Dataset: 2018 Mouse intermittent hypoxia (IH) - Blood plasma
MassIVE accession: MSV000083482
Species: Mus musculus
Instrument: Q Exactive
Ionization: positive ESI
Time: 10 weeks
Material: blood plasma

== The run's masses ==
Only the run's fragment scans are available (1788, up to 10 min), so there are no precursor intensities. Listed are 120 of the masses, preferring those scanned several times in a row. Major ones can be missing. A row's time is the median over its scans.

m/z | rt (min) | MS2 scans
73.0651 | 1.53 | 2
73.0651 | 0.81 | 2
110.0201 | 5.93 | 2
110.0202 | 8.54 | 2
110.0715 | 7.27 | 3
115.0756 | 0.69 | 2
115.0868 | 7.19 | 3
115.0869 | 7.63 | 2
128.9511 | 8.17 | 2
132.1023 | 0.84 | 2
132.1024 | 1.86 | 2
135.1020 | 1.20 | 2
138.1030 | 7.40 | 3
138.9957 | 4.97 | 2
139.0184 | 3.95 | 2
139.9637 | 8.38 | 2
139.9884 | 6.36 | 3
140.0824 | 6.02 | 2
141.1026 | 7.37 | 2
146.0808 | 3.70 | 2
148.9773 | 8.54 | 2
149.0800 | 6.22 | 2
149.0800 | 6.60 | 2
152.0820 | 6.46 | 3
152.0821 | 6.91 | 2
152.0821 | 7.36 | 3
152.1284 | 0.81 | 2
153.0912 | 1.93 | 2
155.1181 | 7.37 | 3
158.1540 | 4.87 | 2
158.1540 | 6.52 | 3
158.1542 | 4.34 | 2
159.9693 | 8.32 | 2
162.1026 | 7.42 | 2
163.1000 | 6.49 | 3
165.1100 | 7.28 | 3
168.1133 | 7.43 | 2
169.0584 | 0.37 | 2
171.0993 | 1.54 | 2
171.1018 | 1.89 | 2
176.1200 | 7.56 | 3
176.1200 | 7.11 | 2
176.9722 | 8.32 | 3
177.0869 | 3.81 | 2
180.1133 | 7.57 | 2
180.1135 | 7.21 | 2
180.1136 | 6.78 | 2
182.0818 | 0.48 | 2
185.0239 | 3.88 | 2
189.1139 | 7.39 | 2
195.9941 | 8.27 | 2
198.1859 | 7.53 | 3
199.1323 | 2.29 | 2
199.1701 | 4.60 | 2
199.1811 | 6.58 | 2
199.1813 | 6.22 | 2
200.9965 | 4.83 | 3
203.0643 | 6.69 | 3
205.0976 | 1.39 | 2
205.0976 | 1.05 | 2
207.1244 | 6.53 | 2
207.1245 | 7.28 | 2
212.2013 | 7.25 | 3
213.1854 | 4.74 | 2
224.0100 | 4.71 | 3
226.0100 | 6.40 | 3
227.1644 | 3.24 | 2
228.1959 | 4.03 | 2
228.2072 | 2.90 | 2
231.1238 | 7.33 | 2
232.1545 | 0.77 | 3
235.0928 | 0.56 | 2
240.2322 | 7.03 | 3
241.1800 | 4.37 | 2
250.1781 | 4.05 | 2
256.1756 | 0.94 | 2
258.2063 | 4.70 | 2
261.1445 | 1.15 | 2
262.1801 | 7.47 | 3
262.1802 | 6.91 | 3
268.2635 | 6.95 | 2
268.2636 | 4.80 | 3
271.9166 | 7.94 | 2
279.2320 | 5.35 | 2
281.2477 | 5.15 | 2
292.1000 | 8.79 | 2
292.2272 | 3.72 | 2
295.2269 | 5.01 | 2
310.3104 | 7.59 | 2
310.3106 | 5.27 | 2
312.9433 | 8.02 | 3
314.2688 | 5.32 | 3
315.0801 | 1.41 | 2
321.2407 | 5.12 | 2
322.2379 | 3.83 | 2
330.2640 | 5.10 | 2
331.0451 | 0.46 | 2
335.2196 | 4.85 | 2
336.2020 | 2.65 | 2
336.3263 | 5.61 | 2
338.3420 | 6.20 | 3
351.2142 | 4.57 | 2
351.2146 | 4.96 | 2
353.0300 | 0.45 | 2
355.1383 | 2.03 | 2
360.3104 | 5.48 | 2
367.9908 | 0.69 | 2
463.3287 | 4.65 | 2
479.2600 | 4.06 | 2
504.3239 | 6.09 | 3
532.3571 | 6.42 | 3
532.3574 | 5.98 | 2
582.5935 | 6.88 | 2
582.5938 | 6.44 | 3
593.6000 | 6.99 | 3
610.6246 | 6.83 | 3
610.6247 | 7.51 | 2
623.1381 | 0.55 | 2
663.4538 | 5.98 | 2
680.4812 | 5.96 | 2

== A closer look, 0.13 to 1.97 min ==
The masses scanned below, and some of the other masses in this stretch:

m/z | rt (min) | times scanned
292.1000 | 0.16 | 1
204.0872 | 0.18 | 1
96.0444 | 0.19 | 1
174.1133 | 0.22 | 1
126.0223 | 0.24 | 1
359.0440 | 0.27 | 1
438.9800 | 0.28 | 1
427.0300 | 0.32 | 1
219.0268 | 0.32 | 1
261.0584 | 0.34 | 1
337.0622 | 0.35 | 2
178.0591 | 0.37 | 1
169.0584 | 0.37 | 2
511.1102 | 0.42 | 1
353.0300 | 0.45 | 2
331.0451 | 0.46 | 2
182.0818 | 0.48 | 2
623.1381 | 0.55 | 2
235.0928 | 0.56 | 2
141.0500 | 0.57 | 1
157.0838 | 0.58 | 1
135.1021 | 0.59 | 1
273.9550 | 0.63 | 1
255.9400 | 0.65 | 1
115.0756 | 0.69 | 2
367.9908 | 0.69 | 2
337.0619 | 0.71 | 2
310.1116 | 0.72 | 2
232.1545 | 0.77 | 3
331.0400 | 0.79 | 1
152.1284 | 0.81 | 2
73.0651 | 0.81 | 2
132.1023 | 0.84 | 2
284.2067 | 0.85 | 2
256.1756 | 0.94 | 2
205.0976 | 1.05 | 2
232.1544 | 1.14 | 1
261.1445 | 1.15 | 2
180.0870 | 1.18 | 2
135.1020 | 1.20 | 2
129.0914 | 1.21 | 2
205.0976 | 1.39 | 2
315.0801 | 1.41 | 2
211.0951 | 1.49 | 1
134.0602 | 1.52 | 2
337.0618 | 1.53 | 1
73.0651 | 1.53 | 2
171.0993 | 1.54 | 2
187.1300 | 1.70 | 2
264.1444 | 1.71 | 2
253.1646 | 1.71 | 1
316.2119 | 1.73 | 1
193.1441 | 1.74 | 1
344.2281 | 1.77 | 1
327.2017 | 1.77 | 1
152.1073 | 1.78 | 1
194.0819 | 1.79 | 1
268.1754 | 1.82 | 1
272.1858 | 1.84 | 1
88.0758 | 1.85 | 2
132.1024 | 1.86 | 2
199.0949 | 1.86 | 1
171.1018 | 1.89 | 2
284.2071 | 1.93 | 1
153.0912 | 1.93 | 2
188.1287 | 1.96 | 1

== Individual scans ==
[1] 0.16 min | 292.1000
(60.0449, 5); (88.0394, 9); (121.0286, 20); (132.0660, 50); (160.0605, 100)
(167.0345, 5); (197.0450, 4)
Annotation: Small ions: 132.0660 C5H10NO3+, 88.0394 C3H6NO2+, 60.0449 C2H6NO+.

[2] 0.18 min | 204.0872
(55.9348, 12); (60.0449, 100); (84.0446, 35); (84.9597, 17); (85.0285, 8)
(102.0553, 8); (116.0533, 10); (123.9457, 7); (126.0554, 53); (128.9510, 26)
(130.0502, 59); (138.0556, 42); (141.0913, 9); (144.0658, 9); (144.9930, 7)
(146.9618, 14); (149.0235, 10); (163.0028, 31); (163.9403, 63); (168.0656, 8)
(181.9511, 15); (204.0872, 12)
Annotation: [M+H-H2O]+ of C8H15NO6; a weak lead is N-acetylglucosamine, CC(=O)NC1C(O)OC(CO)C(O)C1O or something close to it. (p = 0.50).
Peak formulas, by exact mass:
m/z 60.0449 C2H6NO+
m/z 84.0446 C4H6NO+
m/z 85.0285 C4H5O2+
m/z 102.0553 C4H8NO2+
m/z 126.0554 C6H8NO2+ (C2H6O3 lost)
m/z 130.0502 C5H8NO3+ (C3H6O2 lost)
m/z 138.0556 C7H8NO2+
m/z 144.0658 C6H10NO3+ (C2H4O2 lost)
m/z 168.0656 C8H10NO3+ (2 H2O lost)
m/z 204.0872 C8H14NO5+ precursor
Ranked candidates:
N-acetylglucosamine, CC(=O)NC1C(O)OC(CO)C(O)C1O as [M+H-H2O]+: 0.14
N-Acetyl-glucopyranosylamine, CC(=O)NC1OC(CO)C(O)C(O)C1O as [M+H-H2O]+: 0.08
CC1=NC2C(O1)OC(CO)C(O)C2O as [M+H]+: 0.06
N-Acetyl-D-Mannosamine, CC(=O)NC(C=O)C(O)C(O)C(O)CO as [M+H-H2O]+: 0.04
something else: 0.68

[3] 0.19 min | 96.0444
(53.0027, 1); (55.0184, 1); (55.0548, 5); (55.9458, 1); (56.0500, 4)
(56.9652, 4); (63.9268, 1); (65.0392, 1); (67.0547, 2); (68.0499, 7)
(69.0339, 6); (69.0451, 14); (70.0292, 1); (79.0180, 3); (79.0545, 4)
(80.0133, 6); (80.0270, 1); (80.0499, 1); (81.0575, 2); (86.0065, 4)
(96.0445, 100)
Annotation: Ion C5H6NO+, likely [M+H]+ of C5H5NO; structure open.

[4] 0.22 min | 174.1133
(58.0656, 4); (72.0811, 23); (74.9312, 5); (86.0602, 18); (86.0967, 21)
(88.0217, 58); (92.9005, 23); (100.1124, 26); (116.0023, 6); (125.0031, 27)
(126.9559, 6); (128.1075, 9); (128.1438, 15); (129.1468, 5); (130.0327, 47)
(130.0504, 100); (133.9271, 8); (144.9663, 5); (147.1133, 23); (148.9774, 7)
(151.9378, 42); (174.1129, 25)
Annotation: Ion C8H16NO3+, likely [M+H]+ of C8H15NO3; structure open.

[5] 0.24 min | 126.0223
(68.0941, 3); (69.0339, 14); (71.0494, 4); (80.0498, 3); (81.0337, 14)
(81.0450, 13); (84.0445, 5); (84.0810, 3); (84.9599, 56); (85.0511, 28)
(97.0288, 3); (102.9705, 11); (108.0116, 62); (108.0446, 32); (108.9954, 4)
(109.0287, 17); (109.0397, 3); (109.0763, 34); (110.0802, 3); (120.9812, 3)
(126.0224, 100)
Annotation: [M+H]+ of C2H7NO3S; best candidate, uncertain: Taurine, NCCS(=O)(=O)O.

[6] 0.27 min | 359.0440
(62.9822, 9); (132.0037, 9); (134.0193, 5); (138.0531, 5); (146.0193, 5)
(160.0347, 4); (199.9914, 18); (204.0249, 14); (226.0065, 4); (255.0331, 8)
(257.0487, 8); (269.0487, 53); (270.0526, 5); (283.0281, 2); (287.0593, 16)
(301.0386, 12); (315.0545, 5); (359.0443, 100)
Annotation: Candidate ion formulas, none certain: C15H11N4O5S+ 0.14.

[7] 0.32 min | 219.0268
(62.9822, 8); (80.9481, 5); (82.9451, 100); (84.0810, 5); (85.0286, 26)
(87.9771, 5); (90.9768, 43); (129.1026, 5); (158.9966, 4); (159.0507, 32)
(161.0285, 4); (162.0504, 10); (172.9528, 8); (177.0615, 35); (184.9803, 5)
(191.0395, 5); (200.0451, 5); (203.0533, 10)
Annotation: Small ions: 85.0286 C4H5O2+.

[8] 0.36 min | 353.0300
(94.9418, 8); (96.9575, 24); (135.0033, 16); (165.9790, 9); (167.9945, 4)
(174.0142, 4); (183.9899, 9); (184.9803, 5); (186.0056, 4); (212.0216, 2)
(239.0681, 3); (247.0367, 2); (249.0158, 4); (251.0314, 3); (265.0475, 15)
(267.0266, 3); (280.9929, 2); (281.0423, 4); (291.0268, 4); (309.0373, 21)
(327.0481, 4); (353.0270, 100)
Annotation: Likely metal adduct ion. (p = 0.56)

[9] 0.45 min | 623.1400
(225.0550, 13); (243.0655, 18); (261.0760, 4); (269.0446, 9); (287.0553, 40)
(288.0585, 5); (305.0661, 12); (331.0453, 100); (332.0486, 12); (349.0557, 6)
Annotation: Candidate ion formulas, none certain: C31H27O14+ 0.87. The first would be C31H26O14 as [M+H]+. Under C31H27O14+: peaks explained: 349.0557 C16H13O9+, 331.0453 C16H11O8+, 305.0661 C15H13O7+, 287.0553 C15H11O6+, 269.0446 C15H9O5+, 261.0760 C14H13O5+, 243.0655 C14H11O4+, 225.0550 C14H9O3+.

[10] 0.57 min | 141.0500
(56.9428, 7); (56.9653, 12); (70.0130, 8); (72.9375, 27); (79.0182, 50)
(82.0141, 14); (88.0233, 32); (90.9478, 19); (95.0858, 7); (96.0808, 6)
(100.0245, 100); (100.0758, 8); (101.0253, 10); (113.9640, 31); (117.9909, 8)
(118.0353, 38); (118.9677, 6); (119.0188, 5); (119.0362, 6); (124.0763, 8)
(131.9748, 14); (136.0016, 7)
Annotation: No annotation.

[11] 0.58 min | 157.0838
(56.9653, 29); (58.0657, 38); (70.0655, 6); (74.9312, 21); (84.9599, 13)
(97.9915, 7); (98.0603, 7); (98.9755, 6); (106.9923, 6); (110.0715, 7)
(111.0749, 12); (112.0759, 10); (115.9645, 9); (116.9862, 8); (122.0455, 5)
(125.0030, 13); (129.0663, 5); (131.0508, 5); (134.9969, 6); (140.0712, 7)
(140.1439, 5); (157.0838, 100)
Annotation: Small ions: 129.0663 C5H9N2O2+, 112.0759 C6H10NO+, 110.0715 C5H8N3+, 98.0603 C5H8NO+. Often a marker: 110.0715 (histidine immonium); isomers are possible.

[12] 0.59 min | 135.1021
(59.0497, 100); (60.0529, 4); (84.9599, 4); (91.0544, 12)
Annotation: Ion C6H15O3+, likely [M+H]+ of C6H14O3; structure open. (p = 0.76). Class: Organooxygen compounds. This scan alone may not settle the call.
Peak formulas, by exact mass:
m/z 59.0497 C3H7O+ (C3H8O2 lost)

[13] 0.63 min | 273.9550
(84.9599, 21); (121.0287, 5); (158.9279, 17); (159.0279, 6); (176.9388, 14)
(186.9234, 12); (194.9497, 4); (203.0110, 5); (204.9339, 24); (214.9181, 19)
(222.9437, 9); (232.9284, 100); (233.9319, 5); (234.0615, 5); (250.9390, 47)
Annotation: Likely inorganic or metal-containing ion. (p = 0.80)

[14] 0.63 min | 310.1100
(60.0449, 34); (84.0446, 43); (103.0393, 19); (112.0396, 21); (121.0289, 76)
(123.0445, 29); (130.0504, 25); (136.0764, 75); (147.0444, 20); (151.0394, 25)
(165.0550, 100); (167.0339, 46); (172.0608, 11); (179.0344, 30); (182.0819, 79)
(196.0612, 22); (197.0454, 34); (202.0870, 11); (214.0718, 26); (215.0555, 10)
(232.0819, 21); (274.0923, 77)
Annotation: Small ions: 172.0608 C7H10NO4+, 136.0764 C8H10NO+, 130.0504 C5H8NO3+, 123.0445 C7H7O2+, 112.0396 C5H6NO2+, 103.0393 C4H7O3+, 84.0446 C4H6NO+, 60.0449 C2H6NO+. Often a marker: 136.0764 (tyrosine immonium), 84.0446 (glutamate or glutamine fragment); isomers are possible.

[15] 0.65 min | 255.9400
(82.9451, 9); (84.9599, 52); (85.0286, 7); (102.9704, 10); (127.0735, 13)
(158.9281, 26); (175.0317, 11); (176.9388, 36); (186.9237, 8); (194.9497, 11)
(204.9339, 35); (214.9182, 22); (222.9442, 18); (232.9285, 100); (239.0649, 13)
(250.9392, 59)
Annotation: Likely inorganic or metal-containing ion. (p = 0.80)

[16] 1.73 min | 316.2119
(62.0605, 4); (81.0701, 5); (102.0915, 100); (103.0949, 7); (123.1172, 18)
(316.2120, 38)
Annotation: Ion C16H30NO5+, likely [M+H]+ of C16H29NO5; structure open. (p = 0.91). Class: Fatty Acyls.
Peak formulas, by exact mass:
m/z 62.0605 C2H8NO+
m/z 81.0701 C6H9+
m/z 102.0915 C5H12NO+
m/z 123.1172 C9H15+
m/z 316.2120 C16H30NO5+ precursor
Ranked candidates for C16H29NO5 [M+H]+:
COC(=O)CCC(=O)OCCN1C(C)(C)CC(O)CC1(C)C: 0.11
CC1(C)CC(OC(=O)CCCC(=O)O)CC(C)(C)N1CCO (in silico): 0.03
COC(=O)CCC(=O)OC1CC(C)(C)N(CCO)C(C)(C)C1 (in silico): 0.03
something else: 0.83

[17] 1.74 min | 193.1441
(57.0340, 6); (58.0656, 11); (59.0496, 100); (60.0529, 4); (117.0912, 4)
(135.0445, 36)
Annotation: Ion C9H21O4+, likely [M+H]+ of C9H20O4; structure open. (p = 0.99). Class: Organooxygen compounds.
Peak formulas, by exact mass:
m/z 57.0340 C3H5O+
m/z 59.0496 C3H7O+
m/z 117.0912 C6H13O2+ (C3H8O2 lost)
Ranked candidates for C9H20O4 [M+H]+:
2-[2-(2-hydroxypropoxy)propoxy]propan-1-ol, CC(O)COC(C)COC(C)CO: 0.18
3-[3-(3-hydroxypropoxy)propoxy]propan-1-ol, OCCCOCCCOCCCO: 0.18
1-[2-(2-hydroxypropoxy)propoxy]propan-2-ol, CC(O)COCC(C)OCC(C)O: 0.05
something else: 0.59

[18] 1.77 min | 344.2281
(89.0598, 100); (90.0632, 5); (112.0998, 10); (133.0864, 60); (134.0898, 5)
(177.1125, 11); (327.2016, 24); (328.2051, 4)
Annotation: [M+NH4]+ of C14H30O8: heptaethylene glycol, OCCOCCOCCOCCOCCOCCOCCO. (p = 0.96). Class: Organooxygen compounds.
Peak formulas, by exact mass:
m/z 89.0598 C4H9O2+ (piece *CCOCCO)
m/z 133.0864 C6H13O3+ (piece *CCOCCOCCO)
m/z 177.1125 C8H17O4+ (piece *CCOCCOCCOCCO)
m/z 327.2016 C14H31O8+ (NH3 lost)
Ranked candidates for C14H30O8 [M+NH4]+:
heptaethylene glycol, OCCOCCOCCOCCOCCOCCOCCO: 0.96
something else: 0.04

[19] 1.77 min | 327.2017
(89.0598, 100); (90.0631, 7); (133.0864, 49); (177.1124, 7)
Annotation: Appears at about the same time as scan 18, and together they fit one molecule, C14H30O8, as [M+NH4]+ there and [M+H]+ here. [M+H]+ of C14H30O8: heptaethylene glycol, OCCOCCOCCOCCOCCOCCOCCO. (p = 0.99). Class: Organooxygen compounds.
Peak formulas, by exact mass:
m/z 89.0598 C4H9O2+ (piece *CCOCCO)
m/z 133.0864 C6H13O3+ (piece *CCOCCOCCO)
m/z 177.1124 C8H17O4+ (piece *CCOCCOCCOCCO)
Ranked candidates for C14H30O8 [M+H]+:
heptaethylene glycol, OCCOCCOCCOCCOCCOCCOCCO: 0.99
something else: 0.01

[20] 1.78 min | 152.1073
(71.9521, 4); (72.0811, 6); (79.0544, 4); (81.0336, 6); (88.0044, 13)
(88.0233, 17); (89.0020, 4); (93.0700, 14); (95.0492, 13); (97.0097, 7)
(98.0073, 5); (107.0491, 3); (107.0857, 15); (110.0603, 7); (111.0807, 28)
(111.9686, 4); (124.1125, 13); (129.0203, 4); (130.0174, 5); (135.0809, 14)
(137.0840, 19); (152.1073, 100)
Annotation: Ion formula C9H14NO+; adduct and structure open. (p = 0.93).
Peak formulas, by exact mass:
m/z 72.0811 C4H10N+ (C5H4O lost)
m/z 79.0544 C6H7+ (C3H7NO lost)
m/z 81.0336 C5H5O+ (C4H9N lost)
m/z 93.0700 C7H9+ (C2H5NO lost)
m/z 95.0492 C6H7O+ (C3H7N lost)
m/z 107.0491 C7H7O+ (C2H7N lost)
m/z 107.0857 C8H11+ (CH3NO lost)
m/z 110.0603 C6H8NO+ (C3H6 lost)
m/z 111.0807 C7H11O+ (C2H3N lost)
m/z 124.1125 C8H14N+ (CO lost)
m/z 135.0809 C9H11O+ (NH3 lost)
m/z 137.0840 C8H11NO+•
m/z 152.1073 C9H14NO+ precursor

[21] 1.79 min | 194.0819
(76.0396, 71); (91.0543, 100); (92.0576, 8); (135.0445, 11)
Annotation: [M+H]+ of C10H11NO3: Phenylacetylglycine, O=C(O)CNC(=O)Cc1ccccc1. (p = 0.93). Class: Carboxylic acids and derivatives.
Peak formulas, by exact mass:
m/z 76.0396 C2H6NO2+
m/z 91.0543 C7H7+ benzyl/tropylium
m/z 135.0445 C8H7O2+ (C2H5NO lost)
Ranked candidates for C10H11NO3 [M+H]+:
Phenylacetylglycine, O=C(O)CNC(=O)Cc1ccccc1: 0.93
something else: 0.07

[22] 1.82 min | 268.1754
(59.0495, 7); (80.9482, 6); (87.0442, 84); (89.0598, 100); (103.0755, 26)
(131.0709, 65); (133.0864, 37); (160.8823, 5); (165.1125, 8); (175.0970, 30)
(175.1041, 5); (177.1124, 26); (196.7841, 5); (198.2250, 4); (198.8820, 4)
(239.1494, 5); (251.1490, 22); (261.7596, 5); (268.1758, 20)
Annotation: Ion C11H26NO6+, likely [M+NH4]+ of C11H22O6; structure open. (p = 0.95).
Peak formulas, by exact mass:
m/z 59.0495 C3H7O+
m/z 87.0442 C4H7O2+
m/z 89.0598 C4H9O2+
m/z 103.0755 C5H11O2+
m/z 131.0709 C6H11O3+
m/z 133.0864 C6H13O3+
m/z 165.1125 C7H17O4+
m/z 175.0970 C8H15O4+
m/z 177.1124 C8H17O4+ (C3H9NO2 lost)
m/z 239.1494 C10H23O6+ (CH3N lost)
m/z 251.1490 C11H23O6+ (NH3 lost)
m/z 268.1758 C11H26NO6+ precursor
Ranked candidates for C11H22O6 [M+NH4]+:
COCCOCCOCCOCCOCC=O: 0.22
methyl 3-[2-[2-(2-methoxyethoxy)ethoxy]ethoxy]propanoate, COCCOCCOCCOCCC(=O)OC: 0.14
something else: 0.64

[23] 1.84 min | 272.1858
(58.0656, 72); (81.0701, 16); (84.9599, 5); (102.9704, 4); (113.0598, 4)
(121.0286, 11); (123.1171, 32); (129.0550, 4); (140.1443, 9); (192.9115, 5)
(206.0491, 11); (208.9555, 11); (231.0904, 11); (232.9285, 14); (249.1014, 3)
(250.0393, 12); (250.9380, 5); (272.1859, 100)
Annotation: Ion C14H26NO4+, likely [M+H]+ of C14H25NO4; structure open. (p = 0.92).
Peak formulas, by exact mass:
m/z 58.0656 C3H8N+
m/z 81.0701 C6H9+
m/z 113.0598 C6H9O2+
m/z 121.0286 C7H5O2+
m/z 123.1171 C9H15+
m/z 129.0550 C6H9O3+
m/z 140.1443 C9H18N+
m/z 272.1859 C14H26NO4+ precursor
Ranked candidates for C14H25NO4 [M+H]+:
CC1(C)CC(OC(=O)CCCC(=O)O)CC(C)(C)N1: 0.37
COC(=O)CCC(=O)OC1CC(C)(C)NC(C)(C)C1: 0.16
CC(CC(=O)OC1CC(C)(C)NC(C)(C)C1)C(=O)O: 0.07
CC(C=O)CC(=O)OC1CC(C)(C)N(O)C(C)(C)C1: 0.05
something else: 0.35

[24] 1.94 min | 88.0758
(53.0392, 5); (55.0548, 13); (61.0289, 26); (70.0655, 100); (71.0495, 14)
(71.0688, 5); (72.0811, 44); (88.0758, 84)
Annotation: Ion C4H10NO+, likely [M+H]+ of C4H9NO; structure open. (p = 0.94).
Peak formulas, by exact mass:
m/z 53.0392 C4H5+ (H2O + NH3 lost)
m/z 70.0655 C4H8N+ (H2O lost)
m/z 71.0495 C4H7O+ (NH3 lost)
m/z 88.0758 C4H10NO+ precursor
Ranked candidates for C4H9NO [M+H]+:
Isobutyramide, CC(C)C(N)=O: 0.39
3-aminobutan-2-one, CC(=O)C(C)N: 0.05
something else: 0.56

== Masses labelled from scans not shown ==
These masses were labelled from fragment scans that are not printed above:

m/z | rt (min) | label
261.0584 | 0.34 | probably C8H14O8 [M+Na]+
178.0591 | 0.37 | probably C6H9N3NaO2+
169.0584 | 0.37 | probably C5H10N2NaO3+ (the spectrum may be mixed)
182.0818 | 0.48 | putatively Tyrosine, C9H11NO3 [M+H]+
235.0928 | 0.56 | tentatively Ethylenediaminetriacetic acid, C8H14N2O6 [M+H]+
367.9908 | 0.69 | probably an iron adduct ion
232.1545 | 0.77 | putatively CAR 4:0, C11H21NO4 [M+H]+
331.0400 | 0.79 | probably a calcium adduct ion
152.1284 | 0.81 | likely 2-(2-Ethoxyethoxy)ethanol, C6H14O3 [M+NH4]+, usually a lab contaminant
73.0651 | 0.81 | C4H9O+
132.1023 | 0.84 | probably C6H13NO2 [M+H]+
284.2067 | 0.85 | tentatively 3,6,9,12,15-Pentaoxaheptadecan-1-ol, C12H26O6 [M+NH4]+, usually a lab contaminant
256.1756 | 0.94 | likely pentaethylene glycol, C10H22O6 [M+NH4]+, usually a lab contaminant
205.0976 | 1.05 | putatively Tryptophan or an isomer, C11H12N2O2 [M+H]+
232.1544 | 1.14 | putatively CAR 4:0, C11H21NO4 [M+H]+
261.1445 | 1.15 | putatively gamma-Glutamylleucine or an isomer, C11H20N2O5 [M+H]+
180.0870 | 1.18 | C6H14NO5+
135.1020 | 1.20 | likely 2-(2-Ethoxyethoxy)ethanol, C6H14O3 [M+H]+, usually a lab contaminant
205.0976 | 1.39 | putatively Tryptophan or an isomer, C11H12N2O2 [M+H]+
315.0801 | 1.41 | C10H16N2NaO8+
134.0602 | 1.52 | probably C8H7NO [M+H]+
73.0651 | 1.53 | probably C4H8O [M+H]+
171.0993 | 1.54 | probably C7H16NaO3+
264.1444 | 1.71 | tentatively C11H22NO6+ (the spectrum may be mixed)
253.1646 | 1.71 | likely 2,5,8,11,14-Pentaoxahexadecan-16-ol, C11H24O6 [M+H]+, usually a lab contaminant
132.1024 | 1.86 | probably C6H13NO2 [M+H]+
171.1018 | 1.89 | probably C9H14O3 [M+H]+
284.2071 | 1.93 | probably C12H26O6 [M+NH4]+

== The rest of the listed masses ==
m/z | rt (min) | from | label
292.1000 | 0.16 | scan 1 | unlabelled
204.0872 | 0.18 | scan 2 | tentatively N-acetylglucosamine or an isomer, C8H15NO6 [M+H-H2O]+
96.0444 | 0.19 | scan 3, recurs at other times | probably C5H5NO [M+H]+ (perhaps background, or a peak's tail)
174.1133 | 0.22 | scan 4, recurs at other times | probably C8H15NO3 [M+H]+ (perhaps background, or a peak's tail)
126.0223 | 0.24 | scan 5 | tentatively Taurine, C2H7NO3S [M+H]+
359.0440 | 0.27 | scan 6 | unlabelled
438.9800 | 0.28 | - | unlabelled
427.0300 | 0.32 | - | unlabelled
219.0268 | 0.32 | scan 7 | unlabelled
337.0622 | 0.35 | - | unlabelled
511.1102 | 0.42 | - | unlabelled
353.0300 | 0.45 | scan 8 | probably a metal adduct ion
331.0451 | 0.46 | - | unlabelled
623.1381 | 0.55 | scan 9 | unlabelled
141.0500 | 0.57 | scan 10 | unlabelled
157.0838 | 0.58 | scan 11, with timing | probably [M+Na]+ of the molecule that gives 135.1021 (C6H14O3)
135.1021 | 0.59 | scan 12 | probably C6H14O3 [M+H]+
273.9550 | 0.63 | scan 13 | probably an inorganic or metal-containing ion
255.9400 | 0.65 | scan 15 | probably an inorganic or metal-containing ion
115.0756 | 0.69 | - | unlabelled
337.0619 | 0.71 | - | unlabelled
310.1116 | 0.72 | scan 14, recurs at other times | unlabelled (perhaps background, or a peak's tail)
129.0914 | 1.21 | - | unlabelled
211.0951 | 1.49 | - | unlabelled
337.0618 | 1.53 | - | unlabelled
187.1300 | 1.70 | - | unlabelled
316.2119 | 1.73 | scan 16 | probably C16H29NO5 [M+H]+
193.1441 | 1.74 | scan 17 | probably C9H20O4 [M+H]+
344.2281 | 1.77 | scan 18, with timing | probably [M+NH4]+ of the molecule that gives 327.2017 (heptaethylene glycol), usually a lab contaminant
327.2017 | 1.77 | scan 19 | heptaethylene glycol, C14H30O8 [M+H]+, usually a lab contaminant
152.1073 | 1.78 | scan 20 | C9H14NO+
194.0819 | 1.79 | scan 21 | Phenylacetylglycine, C10H11NO3 [M+H]+
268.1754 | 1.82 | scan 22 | probably C11H22O6 [M+NH4]+
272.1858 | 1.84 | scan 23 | probably C14H25NO4 [M+H]+
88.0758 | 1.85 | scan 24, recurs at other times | probably C4H9NO [M+H]+ (perhaps background, or a peak's tail)
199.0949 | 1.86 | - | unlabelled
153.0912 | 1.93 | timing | probably [M+H-H2O]+ of the molecule that gives 171.1018 (C9H14O3)
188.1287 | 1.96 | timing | probably [M+NH4]+ of the molecule that gives 171.1018 (C9H14O3)

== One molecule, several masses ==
- At 0.59 min, 2 masses probably come from one molecule, C6H14O3: 135.1021 [M+H]+ and 157.0838 [M+Na]+.
- At 1.77 min, 2 masses probably come from one molecule, heptaethylene glycol (C14H30O8), usually a lab contaminant: 327.2017 [M+H]+ and 344.2281 [M+NH4]+.
- At 1.89 min, 3 masses probably come from one molecule, C9H14O3: 171.1018 [M+H]+, 188.1287 [M+NH4]+ and 153.0912 [M+H-H2O]+.